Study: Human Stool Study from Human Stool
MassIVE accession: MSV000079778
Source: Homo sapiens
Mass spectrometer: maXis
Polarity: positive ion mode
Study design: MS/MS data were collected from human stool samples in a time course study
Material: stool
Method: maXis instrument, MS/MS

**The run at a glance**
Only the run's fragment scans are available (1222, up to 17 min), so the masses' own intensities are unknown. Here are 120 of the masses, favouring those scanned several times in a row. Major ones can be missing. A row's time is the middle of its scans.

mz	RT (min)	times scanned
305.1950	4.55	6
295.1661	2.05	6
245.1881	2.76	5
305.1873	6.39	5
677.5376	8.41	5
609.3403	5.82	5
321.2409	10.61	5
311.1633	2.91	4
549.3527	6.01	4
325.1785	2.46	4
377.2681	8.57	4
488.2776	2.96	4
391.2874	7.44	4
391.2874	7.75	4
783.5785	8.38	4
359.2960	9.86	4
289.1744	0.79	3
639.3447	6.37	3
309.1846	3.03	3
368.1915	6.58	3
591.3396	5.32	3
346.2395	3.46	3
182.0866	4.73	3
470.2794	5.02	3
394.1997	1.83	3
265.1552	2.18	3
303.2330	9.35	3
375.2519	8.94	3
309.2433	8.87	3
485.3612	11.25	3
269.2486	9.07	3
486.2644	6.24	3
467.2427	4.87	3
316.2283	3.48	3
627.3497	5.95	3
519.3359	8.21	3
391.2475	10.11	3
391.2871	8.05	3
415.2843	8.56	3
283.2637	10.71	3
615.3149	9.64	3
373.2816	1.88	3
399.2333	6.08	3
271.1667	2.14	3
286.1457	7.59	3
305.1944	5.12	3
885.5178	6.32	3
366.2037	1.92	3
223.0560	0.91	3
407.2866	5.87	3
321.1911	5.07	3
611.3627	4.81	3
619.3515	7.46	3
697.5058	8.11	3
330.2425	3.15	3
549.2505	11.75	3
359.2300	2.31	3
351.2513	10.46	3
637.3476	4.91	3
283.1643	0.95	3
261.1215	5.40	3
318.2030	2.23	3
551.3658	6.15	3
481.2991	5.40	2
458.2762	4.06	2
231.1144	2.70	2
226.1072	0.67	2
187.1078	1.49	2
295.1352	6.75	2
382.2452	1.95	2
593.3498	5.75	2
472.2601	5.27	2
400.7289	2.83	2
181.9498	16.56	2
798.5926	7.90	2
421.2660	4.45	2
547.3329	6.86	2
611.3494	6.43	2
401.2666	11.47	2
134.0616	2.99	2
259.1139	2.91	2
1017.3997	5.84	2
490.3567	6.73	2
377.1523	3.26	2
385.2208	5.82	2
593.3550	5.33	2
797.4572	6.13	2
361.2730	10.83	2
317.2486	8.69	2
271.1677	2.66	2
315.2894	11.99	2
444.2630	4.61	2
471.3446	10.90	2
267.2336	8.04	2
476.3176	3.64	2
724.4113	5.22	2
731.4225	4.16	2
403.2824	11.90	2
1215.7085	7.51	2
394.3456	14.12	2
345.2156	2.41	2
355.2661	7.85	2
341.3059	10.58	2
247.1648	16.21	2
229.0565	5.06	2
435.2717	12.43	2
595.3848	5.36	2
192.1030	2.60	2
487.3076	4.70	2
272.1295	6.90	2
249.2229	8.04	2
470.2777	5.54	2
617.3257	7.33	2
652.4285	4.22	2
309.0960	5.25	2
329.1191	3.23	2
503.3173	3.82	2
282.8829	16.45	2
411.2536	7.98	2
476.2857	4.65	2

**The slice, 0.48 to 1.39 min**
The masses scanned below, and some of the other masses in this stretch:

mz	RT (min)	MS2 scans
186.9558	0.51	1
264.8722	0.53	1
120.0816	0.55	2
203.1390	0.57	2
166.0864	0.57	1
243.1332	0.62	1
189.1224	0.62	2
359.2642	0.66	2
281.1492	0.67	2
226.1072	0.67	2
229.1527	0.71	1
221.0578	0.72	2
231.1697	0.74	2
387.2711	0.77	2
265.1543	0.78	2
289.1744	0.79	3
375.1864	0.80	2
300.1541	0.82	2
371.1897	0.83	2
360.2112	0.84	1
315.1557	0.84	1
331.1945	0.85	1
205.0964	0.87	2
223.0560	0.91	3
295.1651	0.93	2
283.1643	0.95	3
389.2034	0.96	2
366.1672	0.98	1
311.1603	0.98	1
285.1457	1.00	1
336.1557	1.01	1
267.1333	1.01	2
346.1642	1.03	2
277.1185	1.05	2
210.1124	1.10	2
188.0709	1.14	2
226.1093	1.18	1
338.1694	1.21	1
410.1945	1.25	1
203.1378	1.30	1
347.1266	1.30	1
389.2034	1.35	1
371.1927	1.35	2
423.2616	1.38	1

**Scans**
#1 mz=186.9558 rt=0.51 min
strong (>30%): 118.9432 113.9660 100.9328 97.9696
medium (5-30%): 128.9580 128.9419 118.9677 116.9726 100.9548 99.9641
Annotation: Losses from the precursor: C3H2O3 to 100.9548. Formula: undetermined. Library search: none.

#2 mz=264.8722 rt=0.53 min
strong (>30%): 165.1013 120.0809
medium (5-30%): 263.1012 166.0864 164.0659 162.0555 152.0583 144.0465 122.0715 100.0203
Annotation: Formula: undetermined. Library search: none.

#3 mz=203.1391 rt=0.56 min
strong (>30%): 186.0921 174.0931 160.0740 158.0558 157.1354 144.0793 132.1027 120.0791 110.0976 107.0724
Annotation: Tentative composition C9H19N2O3+. Some main peaks are unassigned, so the spectrum may be mixed.

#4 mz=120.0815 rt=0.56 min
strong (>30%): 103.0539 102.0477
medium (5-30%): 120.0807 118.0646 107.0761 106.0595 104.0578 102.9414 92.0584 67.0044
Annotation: Composition C8H10N+; not identified further. Possibly formed in the source.

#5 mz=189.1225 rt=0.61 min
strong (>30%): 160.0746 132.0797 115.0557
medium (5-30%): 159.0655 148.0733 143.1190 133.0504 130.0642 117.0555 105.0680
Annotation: Tentative composition C8H17N2O3+. This spectrum alone may not be enough to confirm it. Some main peaks are unassigned, so the spectrum may be mixed.

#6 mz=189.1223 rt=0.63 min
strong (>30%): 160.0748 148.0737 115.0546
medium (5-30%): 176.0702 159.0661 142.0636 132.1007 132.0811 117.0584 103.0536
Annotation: Formula: undetermined. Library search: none.

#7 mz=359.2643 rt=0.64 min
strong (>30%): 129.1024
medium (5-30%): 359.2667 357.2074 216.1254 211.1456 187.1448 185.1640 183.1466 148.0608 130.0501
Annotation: By mass alone: 130.0501 C5H8NO3+. Formula: undetermined. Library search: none.

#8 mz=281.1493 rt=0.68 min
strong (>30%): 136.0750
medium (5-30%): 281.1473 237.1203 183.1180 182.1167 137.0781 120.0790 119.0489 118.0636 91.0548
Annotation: C14H21N2O4+; most likely C14H20N2O4 as [M+H]+. No structure assigned. Confidence 0.77. Likely class: Carboxylic acids and derivatives.
Peaks: 281.1473 precursor; 182.1167 C10H16NO2+ (loss of C4H5NO2); 136.0750 C8H10NO+; 119.0489 C8H7O+; 91.0548 C7H7+
Ranked candidates for C14H20N2O4 [M+H]+: Tyrosyl-Valine, CC(C)C(NC(=O)C(N)Cc1ccc(O)cc1)C(=O)O: 0.07; CCCC(NC(=O)C(N)Cc1ccc(O)cc1)C(=O)O (in silico): 0.04; CCCC(N)C(=O)NC(Cc1ccc(O)cc1)C(=O)O: 0.03; not listed: 0.86

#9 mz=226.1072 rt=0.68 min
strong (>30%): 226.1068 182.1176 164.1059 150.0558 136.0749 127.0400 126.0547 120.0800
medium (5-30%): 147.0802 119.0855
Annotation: Tentative composition C11H16NO4+. Confidence 0.80.
Peaks: 226.1068 precursor; 182.1176 C10H16NO2+ (loss of CO2); 164.1059 C10H14NO+ (loss of CH2O3); 150.0558 C8H8NO2+ (loss of C3H8O2); 147.0802 C10H11O+ (loss of CH5NO3); 136.0749 C8H10NO+ (loss of C3H6O3); 127.0400 C6H7O3+ (loss of C5H9NO); 126.0547 C6H8NO2+; 120.0800 C8H10N+; 119.0855 C9H11+

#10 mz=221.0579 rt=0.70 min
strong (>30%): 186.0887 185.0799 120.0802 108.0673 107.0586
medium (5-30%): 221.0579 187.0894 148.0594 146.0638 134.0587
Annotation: Tentative composition C10H10ClN4+. This scan alone may not settle the call.

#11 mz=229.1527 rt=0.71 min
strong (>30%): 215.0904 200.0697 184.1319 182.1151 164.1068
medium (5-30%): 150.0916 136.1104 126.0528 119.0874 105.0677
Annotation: Formula: undetermined. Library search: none.

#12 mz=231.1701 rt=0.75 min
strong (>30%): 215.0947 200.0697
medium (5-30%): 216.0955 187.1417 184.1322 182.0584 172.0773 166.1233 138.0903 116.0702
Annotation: Tentative composition C11H23N2O3+. This scan alone may not settle the call. Some main peaks are unassigned, so the spectrum may be mixed.

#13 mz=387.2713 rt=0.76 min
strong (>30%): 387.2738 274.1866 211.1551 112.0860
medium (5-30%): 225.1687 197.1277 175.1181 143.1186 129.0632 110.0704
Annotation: By mass alone: 143.1186 C7H15N2O+. Formula candidates: C17H35N6O4+ 0.10. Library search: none.

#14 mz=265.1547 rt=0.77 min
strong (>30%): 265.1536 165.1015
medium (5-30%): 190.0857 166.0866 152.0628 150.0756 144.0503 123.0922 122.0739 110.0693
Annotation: Tentative composition C14H21N2O3+. This scan alone may not settle the call.

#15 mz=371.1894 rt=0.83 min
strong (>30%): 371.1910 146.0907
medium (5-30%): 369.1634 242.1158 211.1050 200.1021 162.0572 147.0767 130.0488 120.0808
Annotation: By mass alone: 120.0808 C8H10N+. Formula: undetermined. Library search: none.

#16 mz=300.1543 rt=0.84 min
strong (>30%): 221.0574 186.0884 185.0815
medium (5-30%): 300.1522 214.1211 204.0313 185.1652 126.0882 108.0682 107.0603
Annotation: By mass alone: 107.0603 C6H7N2+. Formula candidates: C13H22N3O5+ 0.10. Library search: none.

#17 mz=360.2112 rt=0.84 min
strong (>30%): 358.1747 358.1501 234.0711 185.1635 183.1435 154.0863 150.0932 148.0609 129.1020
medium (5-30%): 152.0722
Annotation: Formula: undetermined. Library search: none.

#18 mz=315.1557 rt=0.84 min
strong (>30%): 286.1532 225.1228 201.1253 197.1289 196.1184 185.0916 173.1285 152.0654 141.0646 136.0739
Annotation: Tentative composition C14H23N2O6+. This spectrum alone may not be enough to confirm it. Confidence 0.59.
Peaks: 286.1532 C13H22N2O5+•; 225.1228 C11H17N2O3+ (loss of C3H6O3); 197.1289 C10H17N2O2+; 196.1184 C7H18NO5+; 185.0916 C8H13N2O3+; 173.1285 C8H17N2O2+

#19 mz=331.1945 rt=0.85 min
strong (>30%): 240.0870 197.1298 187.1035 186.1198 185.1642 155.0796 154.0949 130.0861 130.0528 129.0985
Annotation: Formula: undetermined. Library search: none.

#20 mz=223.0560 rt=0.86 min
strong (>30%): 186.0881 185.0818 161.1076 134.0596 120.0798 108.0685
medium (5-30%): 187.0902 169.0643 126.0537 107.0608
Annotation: Formula: undetermined. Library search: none.

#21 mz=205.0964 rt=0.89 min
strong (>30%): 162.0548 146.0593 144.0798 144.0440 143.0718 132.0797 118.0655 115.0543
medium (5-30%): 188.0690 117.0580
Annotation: Tentative: Tryptophan (C11H12N2O2, [M+H]+), OC(=O)C(N)Cc1c[nH]c2ccccc12, or a close isomer.
Peaks: 146.0593 C9H8NO+ (loss of C2H5NO); 144.0798 C10H10N+ (loss of CH3NO2); 132.0797 C9H10N+ (loss of C2H3NO2); 118.0655 C8H8N+ (loss of C3H5NO2); 117.0580 C8H7N+•; 115.0543 C9H7+ (loss of C2H6N2O2)

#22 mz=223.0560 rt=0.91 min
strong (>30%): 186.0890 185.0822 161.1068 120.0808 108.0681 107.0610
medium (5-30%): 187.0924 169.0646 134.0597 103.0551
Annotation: By mass alone: 103.0551 C8H7+. Formula: undetermined. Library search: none.

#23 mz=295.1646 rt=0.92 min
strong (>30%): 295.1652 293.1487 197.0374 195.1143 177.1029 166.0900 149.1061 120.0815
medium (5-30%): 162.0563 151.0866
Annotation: Tentative composition C15H23N2O4+. This spectrum alone may not be enough to confirm it. Confidence 0.73.
Peaks: 295.1652 precursor; 195.1143 C10H15N2O2+; 177.1029 C10H13N2O+; 162.0563 C9H8NO2+; 151.0866 C8H11N2O+; 120.0815 C8H10N+

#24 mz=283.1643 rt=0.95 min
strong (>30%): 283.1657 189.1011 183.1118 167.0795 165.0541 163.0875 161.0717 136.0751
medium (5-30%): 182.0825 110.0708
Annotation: By mass alone: 110.0708 C5H8N3+. Formula: undetermined. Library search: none.

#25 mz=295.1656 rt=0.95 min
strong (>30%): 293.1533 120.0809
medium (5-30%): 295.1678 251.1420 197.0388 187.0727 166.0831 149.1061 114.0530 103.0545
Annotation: Losses from the precursor: C6H10O4 to 149.1061. By mass alone: 120.0809 C8H10N+, 103.0545 C8H7+. Formula: undetermined. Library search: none.

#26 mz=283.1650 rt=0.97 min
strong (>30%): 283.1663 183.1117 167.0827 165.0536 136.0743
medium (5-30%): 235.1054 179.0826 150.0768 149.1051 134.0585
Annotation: Formula candidates: C14H23N2O4+ 0.09. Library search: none.

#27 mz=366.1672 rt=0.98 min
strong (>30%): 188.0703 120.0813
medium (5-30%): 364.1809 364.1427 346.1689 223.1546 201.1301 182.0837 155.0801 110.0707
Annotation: By mass alone: 120.0813 C8H10N+. Formula: undetermined. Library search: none.

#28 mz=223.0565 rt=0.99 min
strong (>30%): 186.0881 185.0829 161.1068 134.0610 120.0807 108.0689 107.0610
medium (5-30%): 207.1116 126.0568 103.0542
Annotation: Formula: undetermined. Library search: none.

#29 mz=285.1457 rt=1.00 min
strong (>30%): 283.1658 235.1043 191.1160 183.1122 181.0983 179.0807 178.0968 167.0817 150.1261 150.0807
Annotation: Formula: undetermined. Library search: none.

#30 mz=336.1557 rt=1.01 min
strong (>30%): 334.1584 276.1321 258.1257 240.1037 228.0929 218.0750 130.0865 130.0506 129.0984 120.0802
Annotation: Losses from the precursor: C2H4O2 to 276.1321. By mass alone: 130.0506 C5H8NO3+. Formula: undetermined. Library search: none.

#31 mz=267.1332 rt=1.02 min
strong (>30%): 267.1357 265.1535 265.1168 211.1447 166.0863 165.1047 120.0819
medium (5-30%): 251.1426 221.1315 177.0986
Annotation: By mass alone: 120.0819 C8H10N+. Formula candidates: C13H19N2O4+ 0.18. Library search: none.

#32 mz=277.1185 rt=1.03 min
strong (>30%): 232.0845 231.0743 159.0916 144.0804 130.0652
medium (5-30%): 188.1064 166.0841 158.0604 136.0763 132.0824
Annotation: Tentative composition C14H17N2O4+.

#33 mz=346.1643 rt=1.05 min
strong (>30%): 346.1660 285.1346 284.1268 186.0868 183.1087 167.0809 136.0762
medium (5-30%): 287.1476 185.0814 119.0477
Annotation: Formula: undetermined. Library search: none.

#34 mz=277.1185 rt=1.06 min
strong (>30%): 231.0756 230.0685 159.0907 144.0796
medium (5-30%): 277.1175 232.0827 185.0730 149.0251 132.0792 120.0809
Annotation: [M+H]+ of C14H16N2O4; best candidate, uncertain: Oxagrelate, CCOC(=O)c1c(C)cc2c(CO)n[nH]c(=O)c2c1C. Confidence 0.56.
Peaks: 277.1175 precursor; 231.0756 C12H11N2O3+ (loss of C2H6O); 230.0685 C12H10N2O3+•; 159.0907 C10H11N2+; 120.0809 C8H10N+
Ranked candidates for C14H16N2O4 [M+H]+: Oxagrelate, CCOC(=O)c1c(C)cc2c(CO)n[nH]c(=O)c2c1C: 0.56; not listed: 0.44

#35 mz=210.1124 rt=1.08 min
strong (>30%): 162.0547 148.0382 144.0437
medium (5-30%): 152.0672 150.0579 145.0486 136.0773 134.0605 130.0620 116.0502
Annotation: Tentative composition C11H16NO3+.

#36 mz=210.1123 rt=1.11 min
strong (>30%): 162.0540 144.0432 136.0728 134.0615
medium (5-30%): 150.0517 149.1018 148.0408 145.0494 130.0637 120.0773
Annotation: Tentative composition C11H16NO3+.

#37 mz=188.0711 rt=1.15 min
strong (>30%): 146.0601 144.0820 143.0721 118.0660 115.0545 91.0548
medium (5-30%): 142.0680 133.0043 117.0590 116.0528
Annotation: Composition C11H10NO2+; not identified further. Confidence 0.95.
Peaks: 146.0601 C9H8NO+ (loss of C2H2O); 144.0820 C10H10N+ (loss of CO2); 143.0721 C10H9N+•; 118.0660 C8H8N+ (loss of C3H2O2); 115.0545 C9H7+ (loss of C2H3NO2); 91.0548 C7H7+ (loss of C4H3NO2)

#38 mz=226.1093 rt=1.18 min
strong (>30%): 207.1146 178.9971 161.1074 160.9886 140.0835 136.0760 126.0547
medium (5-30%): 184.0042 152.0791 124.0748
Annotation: Tentative composition C11H16NO4+. This scan alone may not settle the call. Some main peaks are unassigned, so the spectrum may be mixed.

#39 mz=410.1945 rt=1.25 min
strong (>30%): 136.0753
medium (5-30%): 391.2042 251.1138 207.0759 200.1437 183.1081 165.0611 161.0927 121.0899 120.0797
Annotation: Formula: undetermined. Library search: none.

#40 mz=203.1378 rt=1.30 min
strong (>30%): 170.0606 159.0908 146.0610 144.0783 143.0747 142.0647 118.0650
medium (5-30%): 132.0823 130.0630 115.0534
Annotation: Formula: undetermined. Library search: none.

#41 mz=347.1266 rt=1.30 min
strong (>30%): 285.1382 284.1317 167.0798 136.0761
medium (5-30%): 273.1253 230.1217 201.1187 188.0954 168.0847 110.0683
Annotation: Losses from the precursor: C2H2O3 to 273.1253. Formula: undetermined. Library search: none.

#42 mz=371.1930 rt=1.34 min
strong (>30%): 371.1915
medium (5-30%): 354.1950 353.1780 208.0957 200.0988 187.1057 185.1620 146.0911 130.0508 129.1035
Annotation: Tentative composition C16H27N4O6+. This ion alone may not settle the call.

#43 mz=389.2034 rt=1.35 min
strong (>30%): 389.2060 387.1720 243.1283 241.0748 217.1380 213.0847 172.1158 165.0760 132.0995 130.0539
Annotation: C16H29N4O7+; most likely C16H28N4O7 as [M+H]+. No structure assigned. This scan alone may not settle the call. Confidence 0.86.
Peaks: 389.2060 precursor; 243.1283 C6H19N4O6+; 241.0748 C14H11NO3+•

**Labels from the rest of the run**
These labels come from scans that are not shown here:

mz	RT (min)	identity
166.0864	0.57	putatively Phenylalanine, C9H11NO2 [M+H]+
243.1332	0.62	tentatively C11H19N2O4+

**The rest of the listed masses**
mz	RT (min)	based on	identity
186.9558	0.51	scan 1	not assigned
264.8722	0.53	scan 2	not assigned
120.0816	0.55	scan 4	probably C8H10N+
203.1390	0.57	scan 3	tentatively C9H19N2O3+ (the spectrum may be mixed)
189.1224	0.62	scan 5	tentatively C8H17N2O3+ (the spectrum may be mixed)
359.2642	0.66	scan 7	not assigned
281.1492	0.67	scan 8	probably C14H20N2O4 [M+H]+
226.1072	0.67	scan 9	tentatively C11H16NO4+
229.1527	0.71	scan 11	not assigned
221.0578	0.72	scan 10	tentatively C10H10ClN4+
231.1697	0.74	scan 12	tentatively C11H23N2O3+ (the spectrum may be mixed)
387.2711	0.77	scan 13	not assigned
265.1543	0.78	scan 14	tentatively C14H21N2O3+
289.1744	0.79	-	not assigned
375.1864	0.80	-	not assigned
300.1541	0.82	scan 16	not assigned
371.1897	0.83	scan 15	not assigned
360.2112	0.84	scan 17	not assigned
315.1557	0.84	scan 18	tentatively C14H23N2O6+
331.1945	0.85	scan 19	not assigned
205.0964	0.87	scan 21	tentatively Tryptophan or an isomer, C11H12N2O2 [M+H]+
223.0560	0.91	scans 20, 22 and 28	not assigned
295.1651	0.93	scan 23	tentatively C15H23N2O4+
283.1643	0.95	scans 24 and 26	not assigned
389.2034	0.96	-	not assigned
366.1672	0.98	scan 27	not assigned
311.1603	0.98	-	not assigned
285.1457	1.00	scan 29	not assigned
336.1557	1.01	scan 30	not assigned
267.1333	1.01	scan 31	not assigned
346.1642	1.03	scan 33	not assigned
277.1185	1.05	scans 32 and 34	tentatively Oxagrelate, C14H16N2O4 [M+H]+
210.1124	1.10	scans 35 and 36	tentatively C11H16NO3+
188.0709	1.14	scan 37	C11H10NO2+
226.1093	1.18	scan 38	tentatively C11H16NO4+ (the spectrum may be mixed)
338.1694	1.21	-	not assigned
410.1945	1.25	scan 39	not assigned
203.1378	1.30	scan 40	not assigned
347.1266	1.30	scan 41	not assigned
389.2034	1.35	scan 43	probably C16H28N4O7 [M+H]+
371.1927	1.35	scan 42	tentatively C16H27N4O6+
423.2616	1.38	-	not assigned